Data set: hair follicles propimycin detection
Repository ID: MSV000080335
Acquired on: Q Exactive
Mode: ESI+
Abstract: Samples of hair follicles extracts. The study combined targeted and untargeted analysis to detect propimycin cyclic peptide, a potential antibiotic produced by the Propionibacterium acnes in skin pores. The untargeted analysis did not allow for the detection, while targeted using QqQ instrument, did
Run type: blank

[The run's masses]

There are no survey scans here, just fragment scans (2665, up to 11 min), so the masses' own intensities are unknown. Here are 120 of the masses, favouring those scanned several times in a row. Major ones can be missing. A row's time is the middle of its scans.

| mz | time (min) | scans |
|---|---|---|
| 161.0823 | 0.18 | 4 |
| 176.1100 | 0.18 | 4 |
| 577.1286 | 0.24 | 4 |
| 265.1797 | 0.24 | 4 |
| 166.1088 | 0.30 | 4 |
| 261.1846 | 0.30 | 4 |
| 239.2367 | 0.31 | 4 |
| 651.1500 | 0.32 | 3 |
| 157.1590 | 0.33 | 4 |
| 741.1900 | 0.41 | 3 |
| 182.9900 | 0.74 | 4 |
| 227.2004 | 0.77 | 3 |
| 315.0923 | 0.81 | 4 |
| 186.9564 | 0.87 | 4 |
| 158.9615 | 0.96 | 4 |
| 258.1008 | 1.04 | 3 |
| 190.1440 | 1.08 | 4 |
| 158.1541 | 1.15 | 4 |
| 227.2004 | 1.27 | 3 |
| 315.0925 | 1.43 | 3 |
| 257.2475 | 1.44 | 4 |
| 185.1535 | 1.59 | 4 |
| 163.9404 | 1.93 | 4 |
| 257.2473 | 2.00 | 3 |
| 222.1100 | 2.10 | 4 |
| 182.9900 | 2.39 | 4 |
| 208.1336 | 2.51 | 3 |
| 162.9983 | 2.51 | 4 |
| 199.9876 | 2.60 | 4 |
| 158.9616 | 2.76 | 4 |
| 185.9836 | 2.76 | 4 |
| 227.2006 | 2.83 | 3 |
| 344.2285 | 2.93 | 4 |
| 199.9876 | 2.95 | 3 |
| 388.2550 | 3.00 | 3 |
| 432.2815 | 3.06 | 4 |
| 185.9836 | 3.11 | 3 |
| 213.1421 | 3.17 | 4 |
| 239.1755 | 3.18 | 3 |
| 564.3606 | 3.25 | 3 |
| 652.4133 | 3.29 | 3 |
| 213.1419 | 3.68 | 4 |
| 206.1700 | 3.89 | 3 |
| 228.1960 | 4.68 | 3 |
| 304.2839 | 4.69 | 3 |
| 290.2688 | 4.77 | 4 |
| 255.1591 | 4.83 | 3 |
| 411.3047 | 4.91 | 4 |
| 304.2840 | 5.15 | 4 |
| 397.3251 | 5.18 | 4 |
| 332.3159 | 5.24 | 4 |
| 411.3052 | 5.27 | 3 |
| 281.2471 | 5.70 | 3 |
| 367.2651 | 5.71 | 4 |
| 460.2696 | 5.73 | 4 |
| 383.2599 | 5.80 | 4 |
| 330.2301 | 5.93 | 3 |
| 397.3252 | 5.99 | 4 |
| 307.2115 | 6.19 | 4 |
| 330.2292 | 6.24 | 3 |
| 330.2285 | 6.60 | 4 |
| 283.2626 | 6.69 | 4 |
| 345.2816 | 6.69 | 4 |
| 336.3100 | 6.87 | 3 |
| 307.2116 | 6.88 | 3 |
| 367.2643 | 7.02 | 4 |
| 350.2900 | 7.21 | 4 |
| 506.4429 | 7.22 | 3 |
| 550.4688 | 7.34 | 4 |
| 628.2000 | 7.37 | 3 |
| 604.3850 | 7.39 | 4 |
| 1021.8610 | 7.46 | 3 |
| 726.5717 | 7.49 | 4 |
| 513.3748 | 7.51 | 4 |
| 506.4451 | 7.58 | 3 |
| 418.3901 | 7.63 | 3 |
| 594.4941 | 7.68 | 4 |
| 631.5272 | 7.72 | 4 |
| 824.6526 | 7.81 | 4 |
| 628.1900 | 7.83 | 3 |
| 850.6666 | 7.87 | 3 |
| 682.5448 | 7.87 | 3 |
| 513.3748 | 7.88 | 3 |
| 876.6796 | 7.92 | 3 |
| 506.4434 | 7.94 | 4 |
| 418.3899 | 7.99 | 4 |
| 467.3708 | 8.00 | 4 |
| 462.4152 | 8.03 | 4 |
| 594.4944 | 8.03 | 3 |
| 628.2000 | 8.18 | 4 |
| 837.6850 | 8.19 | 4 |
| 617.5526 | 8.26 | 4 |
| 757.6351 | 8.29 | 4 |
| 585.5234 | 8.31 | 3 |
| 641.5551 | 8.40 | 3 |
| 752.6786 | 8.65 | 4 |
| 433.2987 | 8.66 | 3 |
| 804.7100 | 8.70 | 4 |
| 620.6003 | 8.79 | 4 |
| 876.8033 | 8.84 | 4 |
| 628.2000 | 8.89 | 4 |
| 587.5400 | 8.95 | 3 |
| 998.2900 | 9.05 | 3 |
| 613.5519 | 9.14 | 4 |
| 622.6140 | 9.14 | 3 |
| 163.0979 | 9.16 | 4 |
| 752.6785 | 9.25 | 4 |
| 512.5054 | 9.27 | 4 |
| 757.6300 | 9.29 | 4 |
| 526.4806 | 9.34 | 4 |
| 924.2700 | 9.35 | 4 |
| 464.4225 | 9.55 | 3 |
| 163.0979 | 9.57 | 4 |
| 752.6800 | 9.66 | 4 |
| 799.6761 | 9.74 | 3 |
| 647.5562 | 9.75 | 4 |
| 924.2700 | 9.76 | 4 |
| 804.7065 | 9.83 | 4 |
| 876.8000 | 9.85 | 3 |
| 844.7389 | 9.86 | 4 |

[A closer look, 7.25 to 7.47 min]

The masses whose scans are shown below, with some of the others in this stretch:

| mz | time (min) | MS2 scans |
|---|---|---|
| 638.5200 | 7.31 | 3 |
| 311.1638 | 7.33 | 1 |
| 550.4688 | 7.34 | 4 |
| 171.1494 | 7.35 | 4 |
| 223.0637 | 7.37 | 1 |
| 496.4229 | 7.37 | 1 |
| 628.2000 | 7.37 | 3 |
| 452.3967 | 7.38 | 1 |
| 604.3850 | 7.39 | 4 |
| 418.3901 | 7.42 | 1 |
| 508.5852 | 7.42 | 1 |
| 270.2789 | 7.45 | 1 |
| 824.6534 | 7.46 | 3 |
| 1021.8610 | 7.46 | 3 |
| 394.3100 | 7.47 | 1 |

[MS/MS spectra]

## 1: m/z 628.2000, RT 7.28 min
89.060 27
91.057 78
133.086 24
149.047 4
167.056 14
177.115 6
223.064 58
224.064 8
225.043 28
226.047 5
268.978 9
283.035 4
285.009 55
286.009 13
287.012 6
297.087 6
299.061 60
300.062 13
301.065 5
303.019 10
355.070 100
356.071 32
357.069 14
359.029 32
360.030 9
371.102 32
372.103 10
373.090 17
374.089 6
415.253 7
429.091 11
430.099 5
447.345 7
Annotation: Reads as siloxane background ion.

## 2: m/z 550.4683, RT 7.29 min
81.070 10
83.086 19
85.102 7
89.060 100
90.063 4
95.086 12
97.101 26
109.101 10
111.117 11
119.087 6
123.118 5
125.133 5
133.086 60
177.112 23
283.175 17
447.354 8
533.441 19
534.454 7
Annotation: [M+NH4]+ of C30H60O7; a weak lead is CCCCCCCCC=CCCCCCCCCOCCOCCOCCOCCOCCOCCO or something close to it. Likely class: Organooxygen compounds.
Annotated peaks: 81.070 = C6H9+ | 83.086 = C6H11+ | 85.102 = C6H13+ | 95.086 = C7H11+ | 97.101 = C7H13+ | 109.101 = C8H13+ | 111.117 = C8H15+ | 119.087 = C9H11+ | 123.118 = C9H15+ | 125.133 = C9H17+ | 283.175 = C12H27O7+ | 533.441 = C30H61O7+ (NH3 lost)

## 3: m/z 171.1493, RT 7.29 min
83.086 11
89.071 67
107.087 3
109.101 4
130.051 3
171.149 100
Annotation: C9H19N2O+; most likely C9H18N2O as [M+H]+. No structure assigned.
Annotated peaks: 83.086 = C6H11+ (C3H8N2O lost) | 89.071 = C3H9N2O+ (C6H10 lost) | 107.087 = C8H11+ | 109.101 = C8H13+ (CH6N2O lost) | 171.149 = C9H19N2O+ precursor
Chance of each structure for C9H18N2O [M+H]+: 12% 3-Cyclohexyl-1,1-dimethylurea, CN(C)C(=O)NC1CCCCC1 | 5% 1-Cyclohexyl-3-ethylurea, CCNC(=O)NC1CCCCC1 | 83% none of these

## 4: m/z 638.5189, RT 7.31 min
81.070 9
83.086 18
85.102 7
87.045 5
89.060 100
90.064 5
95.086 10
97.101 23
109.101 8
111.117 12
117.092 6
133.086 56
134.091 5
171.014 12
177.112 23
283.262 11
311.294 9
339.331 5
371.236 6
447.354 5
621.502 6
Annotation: [M+NH4]+ of C34H68O9; a weak lead is CCCCCCCCC=CCCCCCCCCOCCOCCOCCOCCOCCOCCOCCOCCO or something close to it.
Annotated peaks: 81.070 = C6H9+ | 83.086 = C6H11+ | 85.102 = C6H13+ | 87.045 = C4H7O2+ | 95.086 = C7H11+ | 97.101 = C7H13+ | 109.101 = C8H13+ | 111.117 = C8H15+ | 117.092 = C6H13O2+ | 283.262 = C18H35O2+ | 311.294 = C20H39O2+

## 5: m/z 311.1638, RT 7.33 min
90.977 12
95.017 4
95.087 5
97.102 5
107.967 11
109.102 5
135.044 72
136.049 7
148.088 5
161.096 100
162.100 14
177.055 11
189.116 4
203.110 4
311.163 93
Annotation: Level 3: C20H22O3 | [M+H]+ | Avobenzone or isomer | COc1ccc(C(=O)CC(=O)c2ccc(C(C)(C)C)cc2)cc1. (Phenylpropanoids and polyketides / Linear 1,3-diarylpropanoids).
Annotated peaks: 95.087 = C7H11+ | 97.102 = C7H13+ | 109.102 = C8H13+ | 135.044 = C8H7O2+ | 161.096 = C11H13O+ | 177.055 = C10H9O3+ | 311.163 = C20H23O3+ precursor

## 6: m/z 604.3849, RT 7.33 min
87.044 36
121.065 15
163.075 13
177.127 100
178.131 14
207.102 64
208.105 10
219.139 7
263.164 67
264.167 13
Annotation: Likely Cc1cc(CCC(=O)OCCOCCOCCOC(=O)CCc2cc(C)c(O)c(C(C)(C)C)c2)cc(C(C)(C)C)c1O (C34H50O8, [M+NH4]+). Likely class: Benzene and substituted derivatives.
Annotated peaks: 87.044 = C4H7O2+ | 121.065 = C8H9O+ | 163.075 = C10H11O2+ | 177.127 = C12H17O+ from *Cc1cc(C)c(O)c(C(C)(C)C)c1 | 207.102 = C12H15O3+ | 219.139 = C14H19O2+ from *C(=O)CCc1cc(C)c(O)c(C(C)(C)C)c1 | 263.164 = C16H23O3+ from *CCOC(=O)CCc1cc(C)c(O)c(C(C)(C)C)c1
Chance of each structure for C34H50O8 [M+NH4]+: 85% Cc1cc(CCC(=O)OCCOCCOCCOC(=O)CCc2cc(C)c(O)c(C(C)(C)C)c2)cc(C(C)(C)C)c1O | 15% none of these

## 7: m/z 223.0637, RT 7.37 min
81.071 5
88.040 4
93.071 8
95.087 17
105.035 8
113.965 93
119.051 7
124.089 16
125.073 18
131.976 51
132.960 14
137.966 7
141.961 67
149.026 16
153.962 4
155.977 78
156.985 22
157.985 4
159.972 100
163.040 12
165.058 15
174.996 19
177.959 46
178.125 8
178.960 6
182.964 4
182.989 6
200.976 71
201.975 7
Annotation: Reads as inorganic or metal-containing ion.

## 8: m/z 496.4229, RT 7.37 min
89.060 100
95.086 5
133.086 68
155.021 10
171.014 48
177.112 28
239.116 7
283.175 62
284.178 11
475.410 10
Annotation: C26H58NO7+; most likely C26H54O7 as [M+NH4]+. No structure assigned.
Annotated peaks: 95.086 = C7H11+ | 283.175 = C12H27O7+

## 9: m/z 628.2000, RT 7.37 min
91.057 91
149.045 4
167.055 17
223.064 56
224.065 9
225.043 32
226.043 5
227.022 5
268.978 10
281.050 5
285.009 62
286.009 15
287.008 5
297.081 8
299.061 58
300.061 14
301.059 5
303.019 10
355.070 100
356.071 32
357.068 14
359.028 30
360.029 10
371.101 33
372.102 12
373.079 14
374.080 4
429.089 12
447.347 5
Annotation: Reads as siloxane background ion.

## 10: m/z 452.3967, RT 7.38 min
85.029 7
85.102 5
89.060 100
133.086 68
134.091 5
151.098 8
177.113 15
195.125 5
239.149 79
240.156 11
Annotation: Likely CCCCCCCCCCCCCCOCCOCCOCCOCCOCCO or a close isomer (C24H50O6, [M+NH4]+). Likely class: Organooxygen compounds.
Annotated peaks: 85.029 = C4H5O2+ | 85.102 = C6H13+ | 239.149 = C10H23O6+

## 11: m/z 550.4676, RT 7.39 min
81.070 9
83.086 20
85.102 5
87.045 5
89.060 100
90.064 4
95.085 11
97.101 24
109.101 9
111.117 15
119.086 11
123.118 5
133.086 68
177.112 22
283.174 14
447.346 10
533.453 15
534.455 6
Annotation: [M+NH4]+ of C30H60O7; a weak lead is CCCCCCCCC=CCCCCCCCCOCCOCCOCCOCCOCCOCCO or something close to it. Likely class: Organooxygen compounds.
Annotated peaks: 81.070 = C6H9+ | 83.086 = C6H11+ | 85.102 = C6H13+ | 87.045 = C4H7O2+ | 95.085 = C7H11+ | 97.101 = C7H13+ | 109.101 = C8H13+ | 111.117 = C8H15+ | 119.086 = C9H11+ | 123.118 = C9H15+ | 283.174 = C12H27O7+

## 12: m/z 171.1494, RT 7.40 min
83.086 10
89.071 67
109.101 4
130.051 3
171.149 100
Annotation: C9H19N2O+; most likely C9H18N2O as [M+H]+. No structure assigned.
Annotated peaks: 83.086 = C6H11+ (C3H8N2O lost) | 89.071 = C3H9N2O+ (C6H10 lost) | 109.101 = C8H13+ (CH6N2O lost) | 171.149 = C9H19N2O+ precursor
Chance of each structure for C9H18N2O [M+H]+: 12% 3-Cyclohexyl-1,1-dimethylurea, CN(C)C(=O)NC1CCCCC1 | 5% 1-Cyclohexyl-3-ethylurea, CCNC(=O)NC1CCCCC1 | 83% none of these

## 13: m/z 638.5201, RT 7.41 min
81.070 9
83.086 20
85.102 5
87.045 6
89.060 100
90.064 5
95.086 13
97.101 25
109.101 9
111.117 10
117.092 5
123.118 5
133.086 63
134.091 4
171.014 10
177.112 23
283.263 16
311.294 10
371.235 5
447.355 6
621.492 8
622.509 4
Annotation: [M+NH4]+ of C34H68O9; a weak lead is CCCCCCCCC=CCCCCCCCCOCCOCCOCCOCCOCCOCCOCCOCCO or something close to it. Likely class: Organooxygen compounds.
Annotated peaks: 81.070 = C6H9+ | 83.086 = C6H11+ | 85.102 = C6H13+ | 87.045 = C4H7O2+ | 95.086 = C7H11+ | 97.101 = C7H13+ | 109.101 = C8H13+ | 111.117 = C8H15+ | 117.092 = C6H13O2+ | 123.118 = C9H15+ | 283.263 = C18H35O2+ | 311.294 = C20H39O2+ | 621.492 = C34H69O9+ (NH3 lost)

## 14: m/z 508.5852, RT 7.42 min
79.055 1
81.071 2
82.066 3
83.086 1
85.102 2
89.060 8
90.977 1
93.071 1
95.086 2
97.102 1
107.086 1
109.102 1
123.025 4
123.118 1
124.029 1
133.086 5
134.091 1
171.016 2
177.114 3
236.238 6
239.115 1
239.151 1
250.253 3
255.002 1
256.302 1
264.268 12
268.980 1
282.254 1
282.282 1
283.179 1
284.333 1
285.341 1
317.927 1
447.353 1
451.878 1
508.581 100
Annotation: Ion formula probably C35H74N+.

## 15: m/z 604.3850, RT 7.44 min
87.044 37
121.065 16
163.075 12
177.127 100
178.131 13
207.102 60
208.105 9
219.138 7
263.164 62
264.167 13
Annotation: Likely Cc1cc(CCC(=O)OCCOCCOCCOC(=O)CCc2cc(C)c(O)c(C(C)(C)C)c2)cc(C(C)(C)C)c1O (C34H50O8, [M+NH4]+).
Annotated peaks: 87.044 = C4H7O2+ | 121.065 = C8H9O+ | 163.075 = C10H11O2+ | 177.127 = C12H17O+ from *Cc1cc(C)c(O)c(C(C)(C)C)c1 | 207.102 = C12H15O3+ | 219.138 = C14H19O2+ from *C(=O)CCc1cc(C)c(O)c(C(C)(C)C)c1 | 263.164 = C16H23O3+ from *CCOC(=O)CCc1cc(C)c(O)c(C(C)(C)C)c1
Chance of each structure for C34H50O8 [M+NH4]+: 85% Cc1cc(CCC(=O)OCCOCCOCCOC(=O)CCc2cc(C)c(O)c(C(C)(C)C)c2)cc(C(C)(C)C)c1O | 15% none of these

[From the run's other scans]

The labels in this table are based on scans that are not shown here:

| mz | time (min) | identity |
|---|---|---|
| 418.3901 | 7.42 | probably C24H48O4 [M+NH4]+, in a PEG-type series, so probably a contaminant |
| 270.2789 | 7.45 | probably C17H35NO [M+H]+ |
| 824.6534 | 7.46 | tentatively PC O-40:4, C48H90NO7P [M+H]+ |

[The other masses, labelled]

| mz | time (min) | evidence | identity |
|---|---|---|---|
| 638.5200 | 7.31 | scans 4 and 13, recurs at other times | tentatively CCCCCCCCC=CCCCCCCCCOCCOCCOCCOCCOCCOCCOCCOCCO or an isomer, C34H68O9 [M+NH4]+, usually a lab contaminant (perhaps background, or a peak's tail) |
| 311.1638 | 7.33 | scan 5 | tentatively Avobenzone or an isomer, C20H22O3 [M+H]+ |
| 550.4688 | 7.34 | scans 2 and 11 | tentatively CCCCCCCCC=CCCCCCCCCOCCOCCOCCOCCOCCOCCO or an isomer, C30H60O7 [M+NH4]+, usually a lab contaminant |
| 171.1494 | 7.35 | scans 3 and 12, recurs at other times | probably C9H18N2O [M+H]+ (perhaps background, or a peak's tail) |
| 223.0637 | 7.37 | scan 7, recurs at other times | probably an inorganic or metal-containing ion (perhaps background, or a peak's tail) |
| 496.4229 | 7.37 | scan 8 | probably C26H54O7 [M+NH4]+ |
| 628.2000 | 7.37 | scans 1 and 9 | probably a siloxane background ion |
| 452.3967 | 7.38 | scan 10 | likely CCCCCCCCCCCCCCOCCOCCOCCOCCOCCO or an isomer, C24H50O6 [M+NH4]+, usually a lab contaminant |
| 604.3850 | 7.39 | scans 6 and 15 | likely Cc1cc(CCC(=O)OCCOCCOCCOC(=O)CCc2cc(C)c(O)c(C(C)(C)C)c2)cc(C(C)(C)C)c1O, C34H50O8 [M+NH4]+, usually a lab contaminant |
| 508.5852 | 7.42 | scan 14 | tentatively C35H74N+ |
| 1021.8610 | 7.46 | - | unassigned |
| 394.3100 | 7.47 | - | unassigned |